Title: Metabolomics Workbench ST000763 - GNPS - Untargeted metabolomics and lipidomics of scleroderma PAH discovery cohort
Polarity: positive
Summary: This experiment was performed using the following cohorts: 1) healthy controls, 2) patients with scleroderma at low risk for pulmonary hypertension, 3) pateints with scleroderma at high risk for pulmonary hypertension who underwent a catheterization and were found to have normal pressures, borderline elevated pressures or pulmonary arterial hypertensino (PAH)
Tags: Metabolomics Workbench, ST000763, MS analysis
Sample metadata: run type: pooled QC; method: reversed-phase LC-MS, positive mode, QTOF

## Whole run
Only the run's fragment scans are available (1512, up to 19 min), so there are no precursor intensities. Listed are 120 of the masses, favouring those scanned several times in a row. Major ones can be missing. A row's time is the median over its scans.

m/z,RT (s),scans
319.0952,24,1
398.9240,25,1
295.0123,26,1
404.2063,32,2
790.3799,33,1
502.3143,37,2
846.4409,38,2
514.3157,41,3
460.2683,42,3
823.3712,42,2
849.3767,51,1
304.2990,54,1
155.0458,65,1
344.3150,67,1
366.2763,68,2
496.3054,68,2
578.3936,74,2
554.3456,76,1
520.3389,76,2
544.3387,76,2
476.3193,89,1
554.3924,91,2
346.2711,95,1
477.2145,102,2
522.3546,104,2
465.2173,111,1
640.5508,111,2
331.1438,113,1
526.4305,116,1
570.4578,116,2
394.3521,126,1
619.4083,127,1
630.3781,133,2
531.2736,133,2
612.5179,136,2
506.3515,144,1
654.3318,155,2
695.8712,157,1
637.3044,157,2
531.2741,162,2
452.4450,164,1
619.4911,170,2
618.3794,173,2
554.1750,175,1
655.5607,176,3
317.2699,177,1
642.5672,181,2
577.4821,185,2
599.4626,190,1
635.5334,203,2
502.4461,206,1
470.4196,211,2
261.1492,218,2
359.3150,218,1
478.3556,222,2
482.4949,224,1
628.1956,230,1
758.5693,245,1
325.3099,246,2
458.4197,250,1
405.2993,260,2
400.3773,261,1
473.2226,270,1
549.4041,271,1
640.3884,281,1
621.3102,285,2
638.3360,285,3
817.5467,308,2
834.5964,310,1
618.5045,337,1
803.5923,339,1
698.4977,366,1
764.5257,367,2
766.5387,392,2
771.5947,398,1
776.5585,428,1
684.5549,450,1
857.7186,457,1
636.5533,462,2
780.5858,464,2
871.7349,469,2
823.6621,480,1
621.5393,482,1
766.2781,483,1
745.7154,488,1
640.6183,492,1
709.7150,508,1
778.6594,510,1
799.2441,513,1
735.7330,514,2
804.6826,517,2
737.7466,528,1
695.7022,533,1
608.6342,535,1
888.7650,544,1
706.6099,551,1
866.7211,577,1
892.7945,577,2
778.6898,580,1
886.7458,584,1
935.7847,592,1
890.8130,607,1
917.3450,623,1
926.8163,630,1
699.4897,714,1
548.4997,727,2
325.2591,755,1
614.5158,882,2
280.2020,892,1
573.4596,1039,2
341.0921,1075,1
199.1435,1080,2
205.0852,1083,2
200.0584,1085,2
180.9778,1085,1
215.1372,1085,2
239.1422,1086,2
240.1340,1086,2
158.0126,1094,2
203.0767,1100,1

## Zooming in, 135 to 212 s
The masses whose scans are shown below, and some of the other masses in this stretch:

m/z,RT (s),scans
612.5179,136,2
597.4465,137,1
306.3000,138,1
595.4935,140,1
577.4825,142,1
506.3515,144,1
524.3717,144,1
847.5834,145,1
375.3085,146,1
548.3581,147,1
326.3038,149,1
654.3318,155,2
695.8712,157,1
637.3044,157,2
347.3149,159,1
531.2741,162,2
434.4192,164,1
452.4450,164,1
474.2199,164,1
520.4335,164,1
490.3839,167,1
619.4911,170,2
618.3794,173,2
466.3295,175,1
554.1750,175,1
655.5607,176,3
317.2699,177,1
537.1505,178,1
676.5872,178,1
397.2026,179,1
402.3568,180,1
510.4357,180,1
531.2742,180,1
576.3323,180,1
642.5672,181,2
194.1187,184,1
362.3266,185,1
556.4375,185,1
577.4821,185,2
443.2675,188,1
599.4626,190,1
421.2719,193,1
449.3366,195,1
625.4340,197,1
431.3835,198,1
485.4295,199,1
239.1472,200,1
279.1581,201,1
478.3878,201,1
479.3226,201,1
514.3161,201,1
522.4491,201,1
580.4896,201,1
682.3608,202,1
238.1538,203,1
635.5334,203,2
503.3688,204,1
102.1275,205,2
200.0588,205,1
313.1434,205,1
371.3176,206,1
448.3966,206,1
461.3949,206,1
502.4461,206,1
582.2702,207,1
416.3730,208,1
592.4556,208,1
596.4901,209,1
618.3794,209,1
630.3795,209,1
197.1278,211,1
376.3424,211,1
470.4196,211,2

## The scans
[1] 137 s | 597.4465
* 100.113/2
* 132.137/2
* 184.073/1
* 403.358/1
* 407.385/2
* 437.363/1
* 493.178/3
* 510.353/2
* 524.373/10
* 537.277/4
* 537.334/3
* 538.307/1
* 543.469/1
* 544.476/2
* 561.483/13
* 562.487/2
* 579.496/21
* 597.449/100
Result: Tentative composition C36H62NaO5+. This ion alone may not settle the call.

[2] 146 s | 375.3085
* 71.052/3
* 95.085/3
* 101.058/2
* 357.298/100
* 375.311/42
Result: Likely formula C21H42O5 ([M+H]+, ion C21H43O5+).
Structure candidates for C21H42O5 [M+H]+, most likely first:
  [3-hydroxy-2,2-bis(hydroxymethyl)propyl] hexadecanoate, CCCCCCCCCCCCCCCC(=O)OCC(CO)(CO)CO: 0.20
  other: 0.80
Assigned peaks:
  m/z 375.311 C21H43O5+ precursor
  m/z 357.298 C21H41O4+ (H2O lost)

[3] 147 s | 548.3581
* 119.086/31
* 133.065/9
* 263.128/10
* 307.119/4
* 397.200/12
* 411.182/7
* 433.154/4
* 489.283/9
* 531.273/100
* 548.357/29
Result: Tentative composition C26H54NNaO7P+. The selected precursor is its M+2 isotope peak.

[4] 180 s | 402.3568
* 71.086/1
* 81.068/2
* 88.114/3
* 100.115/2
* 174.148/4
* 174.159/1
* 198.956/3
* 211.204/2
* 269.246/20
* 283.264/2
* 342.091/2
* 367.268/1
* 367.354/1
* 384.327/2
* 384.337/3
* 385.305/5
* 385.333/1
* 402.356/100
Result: Tentative composition C23H48NO4+.
Assigned peaks:
  m/z 402.356 C23H48NO4+ precursor
  m/z 283.264 C18H35O2+ (C5H13NO2 lost)
  m/z 269.246 C17H33O2+ (C6H15NO2 lost)
  m/z 211.204 C14H27O+ (C9H21NO3 lost)
  m/z 174.148 C9H20NO2+
  m/z 71.086 C5H11+

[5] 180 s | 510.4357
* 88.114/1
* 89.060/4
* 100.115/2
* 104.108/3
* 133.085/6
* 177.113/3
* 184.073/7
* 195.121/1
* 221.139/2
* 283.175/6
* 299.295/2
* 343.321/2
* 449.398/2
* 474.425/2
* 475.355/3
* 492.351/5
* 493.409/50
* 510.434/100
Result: Likely formula C27H56O7 ([M+NH4]+, ion C27H60NO7+). Class: Organooxygen compounds.
Structure candidates for C27H56O7 [M+NH4]+, most likely first:
  CCCCCCCCCCCCCCCOCCOCCOCCOCCOCCOCCO: 0.51
  other: 0.49
Assigned peaks:
  m/z 510.434 C27H60NO7+ precursor
  m/z 493.409 C27H57O7+ (NH3 lost)
  m/z 283.175 C12H27O7+

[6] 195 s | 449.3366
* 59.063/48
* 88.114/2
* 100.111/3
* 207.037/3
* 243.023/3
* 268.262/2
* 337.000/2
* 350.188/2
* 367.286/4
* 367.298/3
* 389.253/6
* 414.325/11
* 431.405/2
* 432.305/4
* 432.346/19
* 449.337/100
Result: Tentative composition C26H45N2O4+. This ion alone may not settle the call.

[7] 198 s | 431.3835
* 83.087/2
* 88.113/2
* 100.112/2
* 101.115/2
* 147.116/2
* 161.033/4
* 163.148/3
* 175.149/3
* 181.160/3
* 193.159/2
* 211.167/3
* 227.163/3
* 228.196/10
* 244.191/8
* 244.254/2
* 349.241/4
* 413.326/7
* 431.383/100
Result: Low-mass fragments fit 163.148 C12H19+, 147.116 C11H15+, 100.112 C6H14N+. Formula: undetermined. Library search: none.

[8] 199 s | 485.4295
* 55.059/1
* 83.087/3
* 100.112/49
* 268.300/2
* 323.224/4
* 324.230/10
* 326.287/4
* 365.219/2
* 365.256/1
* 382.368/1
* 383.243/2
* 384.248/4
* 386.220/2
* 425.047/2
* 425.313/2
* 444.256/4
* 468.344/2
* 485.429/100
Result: Tentative composition C28H57N2O4+. This scan alone may not settle the call.
Assigned peaks:
  m/z 485.429 C28H57N2O4+ precursor
  m/z 100.112 C6H14N+

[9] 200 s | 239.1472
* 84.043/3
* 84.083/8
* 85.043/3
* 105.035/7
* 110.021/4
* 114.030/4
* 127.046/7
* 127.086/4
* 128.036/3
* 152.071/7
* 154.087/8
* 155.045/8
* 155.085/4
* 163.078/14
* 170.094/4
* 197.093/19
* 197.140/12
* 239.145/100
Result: Formula: undetermined. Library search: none.

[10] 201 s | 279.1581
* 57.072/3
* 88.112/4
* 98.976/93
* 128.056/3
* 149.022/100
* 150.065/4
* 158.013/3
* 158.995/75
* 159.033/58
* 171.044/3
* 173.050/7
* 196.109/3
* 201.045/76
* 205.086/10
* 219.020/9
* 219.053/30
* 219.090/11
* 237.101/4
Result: Tentative composition C16H23O4+. May be an in-source fragment. Some main peaks are unassigned, so the spectrum may be mixed.

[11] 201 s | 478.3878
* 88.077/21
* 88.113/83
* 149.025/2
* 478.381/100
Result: Formula candidates: C29H52NO4+, score 0.62. If C29H52NO4+: fragment formulas: 88.113 C5H14N+, 88.077 C4H10NO+. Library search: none.

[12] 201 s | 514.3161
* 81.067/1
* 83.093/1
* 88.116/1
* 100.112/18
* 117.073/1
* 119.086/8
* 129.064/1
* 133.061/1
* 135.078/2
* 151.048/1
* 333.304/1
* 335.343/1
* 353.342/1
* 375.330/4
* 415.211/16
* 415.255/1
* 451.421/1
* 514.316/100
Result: Low-mass fragments fit 119.086 C9H11+, 100.112 C6H14N+. Formula: undetermined. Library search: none.

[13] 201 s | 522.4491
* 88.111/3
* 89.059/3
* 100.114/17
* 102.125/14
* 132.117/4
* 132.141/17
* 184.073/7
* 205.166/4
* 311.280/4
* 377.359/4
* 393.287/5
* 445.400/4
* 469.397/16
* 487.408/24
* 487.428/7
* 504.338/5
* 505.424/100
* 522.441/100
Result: Losses from the precursor: NH3 to 505.424. Formula candidates: C32H60NO4+, score 0.53. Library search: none.

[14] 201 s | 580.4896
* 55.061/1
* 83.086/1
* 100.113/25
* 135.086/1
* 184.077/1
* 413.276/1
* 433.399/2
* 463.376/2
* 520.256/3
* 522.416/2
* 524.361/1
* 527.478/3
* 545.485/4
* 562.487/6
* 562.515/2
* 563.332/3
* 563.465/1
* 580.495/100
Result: Tentative composition C35H66NO5+. This scan alone may not settle the call.

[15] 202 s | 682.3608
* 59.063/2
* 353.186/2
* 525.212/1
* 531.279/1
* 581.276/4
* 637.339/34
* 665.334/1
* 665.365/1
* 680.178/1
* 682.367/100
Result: Losses from the precursor: CH3NO to 637.339. Formula candidates: C29H57NNaO15+, score 0.15. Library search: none.

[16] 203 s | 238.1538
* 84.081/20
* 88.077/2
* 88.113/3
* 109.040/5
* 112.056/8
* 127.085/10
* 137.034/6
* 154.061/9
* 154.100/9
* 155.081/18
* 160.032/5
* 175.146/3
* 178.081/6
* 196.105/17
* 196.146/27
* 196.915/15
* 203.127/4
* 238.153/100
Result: Tentative composition C12H20N3O2+. This scan alone may not settle the call.

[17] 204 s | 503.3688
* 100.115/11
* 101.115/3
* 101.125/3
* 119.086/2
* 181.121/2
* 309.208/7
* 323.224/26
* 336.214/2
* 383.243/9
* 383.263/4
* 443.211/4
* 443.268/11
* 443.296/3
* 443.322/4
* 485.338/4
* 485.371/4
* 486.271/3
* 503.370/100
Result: Composition C29H52NaO5+; not identified further. This ion alone may not settle the call.

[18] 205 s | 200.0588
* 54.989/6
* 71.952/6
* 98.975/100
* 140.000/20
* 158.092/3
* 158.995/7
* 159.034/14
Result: Likely calcium adduct ion: CaC7H14NO3+.

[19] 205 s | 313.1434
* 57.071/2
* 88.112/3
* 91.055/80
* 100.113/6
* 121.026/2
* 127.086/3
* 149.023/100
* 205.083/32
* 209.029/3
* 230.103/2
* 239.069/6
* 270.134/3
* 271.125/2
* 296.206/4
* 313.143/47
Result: Likely Benzyl butyl phthalate, CCCCOC(=O)c1ccccc1C(=O)OCc1ccccc1 or a close isomer (C19H20O4, [M+H]+). Class: Benzene and substituted derivatives. This scan alone may not settle the call.
Assigned peaks:
  m/z 313.143 C19H21O4+ precursor
  m/z 239.069 C15H11O3+ (C4H10O lost)
  m/z 149.023 C8H5O3+ (C11H16O lost)
  m/z 91.055 C7H7+

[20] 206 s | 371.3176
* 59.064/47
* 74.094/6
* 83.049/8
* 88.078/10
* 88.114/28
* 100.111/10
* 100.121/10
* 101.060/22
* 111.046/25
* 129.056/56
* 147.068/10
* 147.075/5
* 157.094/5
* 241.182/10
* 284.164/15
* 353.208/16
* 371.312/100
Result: Tentative composition C22H43O4+. This scan alone may not settle the call.

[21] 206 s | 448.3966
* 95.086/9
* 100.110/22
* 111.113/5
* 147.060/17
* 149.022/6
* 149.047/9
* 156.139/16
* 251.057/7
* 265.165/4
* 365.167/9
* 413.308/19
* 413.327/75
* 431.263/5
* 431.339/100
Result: Low-mass fragments fit 156.139 C9H18NO+, 95.086 C7H11+. Formula: undetermined. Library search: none.

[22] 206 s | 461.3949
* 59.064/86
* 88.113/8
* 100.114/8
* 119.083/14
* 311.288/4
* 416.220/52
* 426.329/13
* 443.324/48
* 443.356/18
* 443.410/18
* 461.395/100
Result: Tentative composition C25H53N2O5+. This ion alone may not settle the call.

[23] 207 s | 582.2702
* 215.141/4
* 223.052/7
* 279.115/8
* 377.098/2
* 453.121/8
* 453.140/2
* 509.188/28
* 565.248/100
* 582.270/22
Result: Tentative composition C29H46NO7P2+.
Assigned peaks:
  m/z 582.270 C29H46NO7P2+ precursor
  m/z 565.248 C29H43O7P2+ (NH3 lost)
  m/z 509.188 C25H35O7P2+ (C4H11N lost)
  m/z 453.121 C21H27O7P2+ (C8H19N lost)

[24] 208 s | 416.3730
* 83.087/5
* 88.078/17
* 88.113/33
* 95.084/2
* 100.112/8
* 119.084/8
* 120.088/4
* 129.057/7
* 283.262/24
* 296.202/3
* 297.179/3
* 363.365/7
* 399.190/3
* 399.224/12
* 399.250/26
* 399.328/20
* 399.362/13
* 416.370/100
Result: Tentative composition C24H50NO4+. This scan alone may not settle the call.

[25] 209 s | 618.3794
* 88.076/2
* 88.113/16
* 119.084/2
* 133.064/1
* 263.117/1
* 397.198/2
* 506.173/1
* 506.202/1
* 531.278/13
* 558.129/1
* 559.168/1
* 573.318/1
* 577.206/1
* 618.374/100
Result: Low-mass fragments fit 88.113 C5H14N+, 88.076 C4H10NO+. Formula: undetermined. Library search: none.

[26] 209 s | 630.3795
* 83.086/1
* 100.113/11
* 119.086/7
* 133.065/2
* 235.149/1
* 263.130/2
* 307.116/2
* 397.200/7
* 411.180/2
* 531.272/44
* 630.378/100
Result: Low-mass fragments fit 119.086 C9H11+, 100.113 C6H14N+. Formula candidates: C39H52NO6+, score 0.12. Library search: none.

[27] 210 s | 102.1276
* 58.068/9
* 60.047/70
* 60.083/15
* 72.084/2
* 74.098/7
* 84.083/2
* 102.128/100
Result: Tentative composition C6H16N+.

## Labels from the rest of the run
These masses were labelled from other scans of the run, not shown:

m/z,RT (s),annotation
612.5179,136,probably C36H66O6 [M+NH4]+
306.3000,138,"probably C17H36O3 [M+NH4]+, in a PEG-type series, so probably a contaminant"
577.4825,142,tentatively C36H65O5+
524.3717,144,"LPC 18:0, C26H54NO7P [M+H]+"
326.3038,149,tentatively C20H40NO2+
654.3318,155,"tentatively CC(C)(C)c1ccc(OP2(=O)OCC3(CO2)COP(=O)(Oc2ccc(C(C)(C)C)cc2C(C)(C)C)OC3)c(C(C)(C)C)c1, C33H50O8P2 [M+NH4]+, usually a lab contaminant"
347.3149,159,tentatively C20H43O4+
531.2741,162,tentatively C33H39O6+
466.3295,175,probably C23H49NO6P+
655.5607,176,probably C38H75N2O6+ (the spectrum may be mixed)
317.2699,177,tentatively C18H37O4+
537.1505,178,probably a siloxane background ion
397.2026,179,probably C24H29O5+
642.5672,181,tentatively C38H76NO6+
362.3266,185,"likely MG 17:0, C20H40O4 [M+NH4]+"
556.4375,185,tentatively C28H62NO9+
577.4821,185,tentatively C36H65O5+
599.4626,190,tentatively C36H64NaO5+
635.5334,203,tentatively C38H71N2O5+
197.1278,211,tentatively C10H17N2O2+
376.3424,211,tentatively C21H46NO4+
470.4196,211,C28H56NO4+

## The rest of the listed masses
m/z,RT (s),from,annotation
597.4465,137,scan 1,tentatively C36H62NaO5+
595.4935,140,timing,probably [M+H]+ of the molecule that gives 612.5179 (C36H66O6)
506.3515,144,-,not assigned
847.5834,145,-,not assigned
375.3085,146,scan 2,probably C21H42O5 [M+H]+
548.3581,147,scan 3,perhaps an isotope peak of C26H54NNaO7P+
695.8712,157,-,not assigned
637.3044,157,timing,"probably [M+H]+ of the molecule that gives 654.3318 (C33H50O8P2), usually a lab contaminant"
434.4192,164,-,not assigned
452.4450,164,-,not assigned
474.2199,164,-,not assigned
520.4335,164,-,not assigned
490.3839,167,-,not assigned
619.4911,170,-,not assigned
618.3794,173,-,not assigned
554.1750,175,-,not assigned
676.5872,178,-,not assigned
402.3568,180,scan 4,tentatively C23H48NO4+
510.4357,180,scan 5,probably C27H56O7 [M+NH4]+
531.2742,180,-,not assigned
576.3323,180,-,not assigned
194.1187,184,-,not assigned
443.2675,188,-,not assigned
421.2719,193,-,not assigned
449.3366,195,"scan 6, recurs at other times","tentatively C26H45N2O4+ (perhaps background, or a peak's tail)"
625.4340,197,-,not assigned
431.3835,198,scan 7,not assigned
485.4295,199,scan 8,tentatively C28H57N2O4+
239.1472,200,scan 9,not assigned
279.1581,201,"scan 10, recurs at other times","tentatively C16H23O4+ (the spectrum may be mixed) (perhaps background, or a peak's tail)"
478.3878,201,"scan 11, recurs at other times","not assigned (perhaps background, or a peak's tail)"
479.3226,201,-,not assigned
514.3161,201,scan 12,not assigned
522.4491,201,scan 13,not assigned
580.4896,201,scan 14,tentatively C35H66NO5+
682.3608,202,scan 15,not assigned
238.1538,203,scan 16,tentatively C12H20N3O2+
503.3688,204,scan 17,probably C29H52NaO5+
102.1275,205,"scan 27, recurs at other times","tentatively C6H16N+ (perhaps background, or a peak's tail)"
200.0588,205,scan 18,probably a calcium adduct ion
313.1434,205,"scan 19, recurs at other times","likely Benzyl butyl phthalate or an isomer, C19H20O4 [M+H]+, usually a lab contaminant (perhaps background, or a peak's tail)"
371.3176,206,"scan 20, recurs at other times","tentatively C22H43O4+ (perhaps background, or a peak's tail)"
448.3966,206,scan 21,not assigned
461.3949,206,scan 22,tentatively C25H53N2O5+
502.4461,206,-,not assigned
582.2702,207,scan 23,tentatively C29H46NO7P2+
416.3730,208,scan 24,tentatively C24H50NO4+
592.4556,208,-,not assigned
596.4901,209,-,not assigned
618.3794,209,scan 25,not assigned
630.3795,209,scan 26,not assigned

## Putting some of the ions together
- At 136 s, 2 masses probably come from one molecule, C36H66O6: 612.5179 [M+NH4]+ and 595.4935 [M+H]+.
- At 155 s, 2 masses probably come from one molecule, tentatively CC(C)(C)c1ccc(OP2(=O)OCC3(CO2)COP(=O)(Oc2ccc(C(C)(C)C)cc2C(C)(C)C)OC3)c(C(C)(C)C)c1 (C33H50O8P2), usually a lab contaminant: 654.3318 [M+NH4]+ and 637.3044 [M+H]+.